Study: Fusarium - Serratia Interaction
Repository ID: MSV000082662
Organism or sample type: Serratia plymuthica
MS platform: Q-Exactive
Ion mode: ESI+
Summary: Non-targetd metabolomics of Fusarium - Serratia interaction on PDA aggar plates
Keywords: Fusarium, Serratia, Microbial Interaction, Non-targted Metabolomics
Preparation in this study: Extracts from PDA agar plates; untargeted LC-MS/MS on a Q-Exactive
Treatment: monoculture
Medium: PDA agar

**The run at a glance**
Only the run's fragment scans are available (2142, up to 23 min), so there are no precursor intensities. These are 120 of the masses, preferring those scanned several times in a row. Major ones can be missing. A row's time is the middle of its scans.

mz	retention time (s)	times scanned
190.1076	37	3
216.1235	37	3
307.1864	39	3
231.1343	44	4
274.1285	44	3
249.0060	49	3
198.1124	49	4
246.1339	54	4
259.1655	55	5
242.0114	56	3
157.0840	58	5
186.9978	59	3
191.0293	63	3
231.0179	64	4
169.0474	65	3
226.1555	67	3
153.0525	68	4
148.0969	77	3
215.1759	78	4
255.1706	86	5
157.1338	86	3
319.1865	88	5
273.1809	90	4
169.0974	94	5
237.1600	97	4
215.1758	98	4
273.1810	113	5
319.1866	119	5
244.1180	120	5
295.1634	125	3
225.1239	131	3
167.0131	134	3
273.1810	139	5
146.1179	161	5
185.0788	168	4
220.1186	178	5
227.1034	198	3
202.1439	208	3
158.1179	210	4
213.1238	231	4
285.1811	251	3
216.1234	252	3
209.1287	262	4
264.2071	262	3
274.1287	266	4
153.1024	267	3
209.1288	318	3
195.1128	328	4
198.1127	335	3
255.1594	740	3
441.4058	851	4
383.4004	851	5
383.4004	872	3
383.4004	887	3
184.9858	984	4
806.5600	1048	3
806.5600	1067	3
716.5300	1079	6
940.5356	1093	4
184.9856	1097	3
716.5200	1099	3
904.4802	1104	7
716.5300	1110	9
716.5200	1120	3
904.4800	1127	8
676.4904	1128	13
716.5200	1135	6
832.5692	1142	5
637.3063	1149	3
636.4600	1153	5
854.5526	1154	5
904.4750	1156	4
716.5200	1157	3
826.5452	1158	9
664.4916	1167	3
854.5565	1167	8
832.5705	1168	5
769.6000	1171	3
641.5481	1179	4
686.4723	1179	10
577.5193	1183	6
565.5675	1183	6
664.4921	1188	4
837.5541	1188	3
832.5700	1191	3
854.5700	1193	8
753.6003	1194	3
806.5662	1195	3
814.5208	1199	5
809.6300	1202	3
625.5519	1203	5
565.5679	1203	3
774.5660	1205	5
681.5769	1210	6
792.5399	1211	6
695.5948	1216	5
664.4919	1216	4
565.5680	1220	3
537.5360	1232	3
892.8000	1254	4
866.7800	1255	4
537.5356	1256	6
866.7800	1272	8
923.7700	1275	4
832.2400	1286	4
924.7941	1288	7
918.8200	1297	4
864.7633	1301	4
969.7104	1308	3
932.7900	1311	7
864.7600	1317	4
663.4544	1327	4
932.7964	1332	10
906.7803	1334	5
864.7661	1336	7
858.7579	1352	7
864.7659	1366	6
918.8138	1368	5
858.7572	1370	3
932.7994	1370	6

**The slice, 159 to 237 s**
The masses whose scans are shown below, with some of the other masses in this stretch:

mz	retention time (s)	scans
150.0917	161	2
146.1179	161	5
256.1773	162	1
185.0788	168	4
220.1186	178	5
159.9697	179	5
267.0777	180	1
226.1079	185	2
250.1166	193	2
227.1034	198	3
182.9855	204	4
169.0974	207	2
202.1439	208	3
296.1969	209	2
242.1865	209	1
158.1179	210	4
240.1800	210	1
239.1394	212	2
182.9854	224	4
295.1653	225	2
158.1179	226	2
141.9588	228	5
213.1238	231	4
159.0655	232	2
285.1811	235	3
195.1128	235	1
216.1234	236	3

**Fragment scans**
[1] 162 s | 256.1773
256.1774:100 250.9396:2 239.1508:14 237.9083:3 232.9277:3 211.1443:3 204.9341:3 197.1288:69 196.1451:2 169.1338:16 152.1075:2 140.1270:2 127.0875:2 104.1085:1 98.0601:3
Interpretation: Assigned product ions: 197.1288 C10H17N2O2+, 169.1338 C9H17N2O+. Likely formula C11H21N5O2 ([M+H]+, ion C11H22N5O2+). Class: Carboxylic acids and derivatives.
Chance of each structure for C11H21N5O2 [M+H]+: CC(C)C1NC(=O)C(CCCNC(=N)N)NC1=O (in silico): 0.15 | CC1CC(C(N)=O)NC(=O)C1CCCN=C(N)N: 0.03 | CC1CC(NC(=O)CCCCN=C(N)N)C(=O)N1: 0.03 | none of these: 0.79

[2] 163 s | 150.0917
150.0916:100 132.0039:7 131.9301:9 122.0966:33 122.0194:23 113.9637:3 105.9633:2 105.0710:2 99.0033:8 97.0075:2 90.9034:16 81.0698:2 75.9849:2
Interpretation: Peaks explained: 122.0966 C8H12N+, 81.0698 C6H9+. Tentative composition C9H12NO+.

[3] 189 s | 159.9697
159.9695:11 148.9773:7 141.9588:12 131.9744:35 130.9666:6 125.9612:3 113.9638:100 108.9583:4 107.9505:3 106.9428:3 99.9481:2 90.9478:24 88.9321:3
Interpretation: Reads as inorganic or metal-containing ion.

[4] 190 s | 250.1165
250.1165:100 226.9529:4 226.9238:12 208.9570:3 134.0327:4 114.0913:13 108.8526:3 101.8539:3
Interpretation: The ion is C10H17N3NaO3+. Another ion of the same compound would help confirm this.

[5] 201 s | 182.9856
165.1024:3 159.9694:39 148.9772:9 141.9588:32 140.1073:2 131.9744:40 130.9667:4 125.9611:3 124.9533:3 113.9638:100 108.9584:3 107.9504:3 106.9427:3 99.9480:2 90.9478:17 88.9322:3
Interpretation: Probably not a sample metabolite as such: iron adduct ion, FeC5H7N2O2+.

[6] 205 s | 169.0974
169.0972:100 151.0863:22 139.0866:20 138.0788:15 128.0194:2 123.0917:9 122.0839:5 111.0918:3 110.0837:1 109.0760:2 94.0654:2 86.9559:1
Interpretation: Fragment formulas: 151.0863 C8H11N2O+, 139.0866 C7H11N2O+, 123.0917 C7H11N2+, 111.0918 C6H11N2+. Likely formula C8H12N2O2 ([M+H]+, ion C8H13N2O2+). Class: Diazines.
Chance of each structure for C8H12N2O2 [M+H]+: 2-[5-(2-hydroxyethyl)pyrazin-2-yl]ethanol, OCCc1cnc(CCO)cn1: 0.11 | Cc1cnc(C(O)CO)c(C)n1 (in silico): 0.05 | Cc1ncc(C(O)CO)c(C)n1 (in silico): 0.04 | Cc1ncc(C(O)CO)nc1C (in silico): 0.03 | none of these: 0.77

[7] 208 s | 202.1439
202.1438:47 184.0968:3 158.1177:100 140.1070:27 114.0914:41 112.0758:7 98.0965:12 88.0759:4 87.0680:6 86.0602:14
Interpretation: Assigned ions: 158.1177 C8H16NO2+, 114.0914 C6H12NO+. Likely formula C10H19NO3 ([M+H]+, ion C10H20NO3+).

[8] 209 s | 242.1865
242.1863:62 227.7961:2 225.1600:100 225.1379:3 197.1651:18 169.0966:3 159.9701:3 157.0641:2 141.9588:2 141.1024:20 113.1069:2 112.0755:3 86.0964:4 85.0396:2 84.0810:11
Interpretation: Fragments: 225.1600 C12H21N2O2+, 197.1651 C11H21N2O+, 141.1024 C7H13N2O+. Likely formula C12H23N3O2 ([M+H]+, ion C12H24N3O2+).
Chance of each structure for C12H23N3O2 [M+H]+: 3-(4-aminobutyl)-6-(2-methylpropyl)piperazine-2,5-dione, CC(C)CC1NC(=O)C(CCCCN)NC1=O: 0.40 | 3-(4-aminobutyl)-6-[(2S)-butan-2-yl]piperazine-2,5-dione, CCC(C)C1NC(=O)C(CCCCN)NC1=O (in silico): 0.10 | none of these: 0.50

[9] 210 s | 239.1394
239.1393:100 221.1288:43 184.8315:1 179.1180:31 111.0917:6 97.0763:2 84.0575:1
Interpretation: Peaks explained: 221.1288 C12H17N2O2+, 179.1180 C10H15N2O+, 111.0917 C6H11N2+, 97.0763 C5H9N2+. The ion is C12H19N2O3+.

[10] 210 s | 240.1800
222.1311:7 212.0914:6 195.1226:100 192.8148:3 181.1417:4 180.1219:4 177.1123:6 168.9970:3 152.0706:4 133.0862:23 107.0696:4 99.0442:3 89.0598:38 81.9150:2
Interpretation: Fragment formulas: 195.1226 C8H19O5+, 177.1123 C8H17O4+, 107.0696 C4H11O3+, 89.0598 C4H9O2+. [M+NH4]+ of C10H22O5, probably 3,6,9,12-Tetraoxatetradecan-1-ol, CCOCCOCCOCCOCCO. Class: Organooxygen compounds.
Chance of each structure for C10H22O5 [M+NH4]+: 3,6,9,12-Tetraoxatetradecan-1-ol, CCOCCOCCOCCOCCO: 0.71 | none of these: 0.29

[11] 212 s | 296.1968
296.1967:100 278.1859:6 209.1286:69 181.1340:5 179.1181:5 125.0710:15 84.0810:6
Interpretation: Fragment formulas: 278.1859 C15H24N3O2+, 209.1286 C11H17N2O2+, 125.0710 C6H9N2O+, 84.0810 C5H10N+. Likely formula C15H25N3O3 ([M+H]+, ion C15H26N3O3+).

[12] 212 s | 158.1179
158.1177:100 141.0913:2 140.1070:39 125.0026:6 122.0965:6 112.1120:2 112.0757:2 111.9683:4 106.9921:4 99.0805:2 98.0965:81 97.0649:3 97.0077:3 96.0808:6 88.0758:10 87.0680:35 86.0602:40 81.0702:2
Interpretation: Fragment formulas: 140.1070 C8H14NO+, 98.0965 C6H12N+, 88.0758 C4H10NO+, 86.0602 C4H8NO+. The ion is C8H16NO2+.

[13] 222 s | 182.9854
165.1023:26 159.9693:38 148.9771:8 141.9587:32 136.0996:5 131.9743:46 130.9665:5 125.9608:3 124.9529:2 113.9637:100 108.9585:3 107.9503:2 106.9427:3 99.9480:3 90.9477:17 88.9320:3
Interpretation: Probably not a sample metabolite as such: iron adduct ion, FeC5H7N2O2+.

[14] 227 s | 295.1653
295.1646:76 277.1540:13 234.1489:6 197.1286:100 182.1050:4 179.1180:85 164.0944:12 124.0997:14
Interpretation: Assigned ions: 277.1540 C15H21N2O3+, 234.1489 C14H20NO2+, 197.1286 C10H17N2O2+, 179.1180 C10H15N2O+. The ion is C15H23N2O4+.

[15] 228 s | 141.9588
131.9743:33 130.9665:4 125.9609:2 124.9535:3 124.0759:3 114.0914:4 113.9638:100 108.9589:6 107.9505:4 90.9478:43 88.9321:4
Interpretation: Reads as inorganic or metal-containing ion.

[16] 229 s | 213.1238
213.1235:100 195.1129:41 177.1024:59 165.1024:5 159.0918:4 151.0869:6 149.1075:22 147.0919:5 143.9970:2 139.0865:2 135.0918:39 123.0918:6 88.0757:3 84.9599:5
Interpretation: Peaks explained: 195.1129 C10H15N2O2+, 177.1024 C10H13N2O+, 149.1075 C9H13N2+, 135.0918 C8H11N2+. Likely formula C10H16N2O3 ([M+H]+, ion C10H17N2O3+). Class: Diazines.
Chance of each structure for C10H16N2O3 [M+H]+: Cc1cnc(C)c(CC(O)C(O)CO)n1 (in silico): 0.08 | 4-(5,6-dimethylpyrazin-2-yl)butane-1,2,3-triol, Cc1ncc(CC(O)C(O)CO)nc1C: 0.07 | Cc1cnc(CC(O)C(O)CO)c(C)n1 (in silico): 0.04 | none of these: 0.81

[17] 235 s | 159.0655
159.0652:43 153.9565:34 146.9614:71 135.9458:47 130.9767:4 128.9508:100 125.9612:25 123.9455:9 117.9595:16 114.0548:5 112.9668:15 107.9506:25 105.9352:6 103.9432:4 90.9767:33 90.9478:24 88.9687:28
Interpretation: Reads as inorganic or metal-containing ion.

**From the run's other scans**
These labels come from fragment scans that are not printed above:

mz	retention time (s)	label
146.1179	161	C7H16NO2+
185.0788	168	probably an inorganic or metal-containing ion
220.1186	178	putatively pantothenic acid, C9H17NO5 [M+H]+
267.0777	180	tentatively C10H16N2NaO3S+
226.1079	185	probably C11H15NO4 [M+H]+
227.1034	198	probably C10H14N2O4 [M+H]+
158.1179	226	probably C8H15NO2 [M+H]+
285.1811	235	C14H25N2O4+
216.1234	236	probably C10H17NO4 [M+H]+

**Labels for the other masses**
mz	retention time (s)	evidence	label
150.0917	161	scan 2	tentatively C9H12NO+
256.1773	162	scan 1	probably C11H21N5O2 [M+H]+
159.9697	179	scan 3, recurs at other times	probably an inorganic or metal-containing ion (perhaps background, or a peak's tail)
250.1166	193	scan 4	probably C10H17N3NaO3+
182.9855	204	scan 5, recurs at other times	probably an iron adduct ion (perhaps background, or a peak's tail)
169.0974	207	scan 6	probably C8H12N2O2 [M+H]+
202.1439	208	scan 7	probably C10H19NO3 [M+H]+
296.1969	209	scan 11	probably C15H25N3O3 [M+H]+
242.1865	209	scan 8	probably C12H23N3O2 [M+H]+
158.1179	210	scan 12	C8H16NO2+
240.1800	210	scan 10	likely 3,6,9,12-Tetraoxatetradecan-1-ol, C10H22O5 [M+NH4]+, usually a lab contaminant
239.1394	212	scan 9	C12H19N2O3+
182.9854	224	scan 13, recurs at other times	probably an iron adduct ion (perhaps background, or a peak's tail)
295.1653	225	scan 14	C15H23N2O4+
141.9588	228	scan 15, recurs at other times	probably an inorganic or metal-containing ion (perhaps background, or a peak's tail)
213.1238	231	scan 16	probably C10H16N2O3 [M+H]+
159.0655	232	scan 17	probably an inorganic or metal-containing ion
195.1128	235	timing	probably [M+H-H2O]+ of the molecule that gives 213.1238 (C10H16N2O3)

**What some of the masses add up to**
- At 231 s, 2 masses probably come from one molecule, C10H16N2O3: 213.1238 [M+H]+ and 195.1128 [M+H-H2O]+.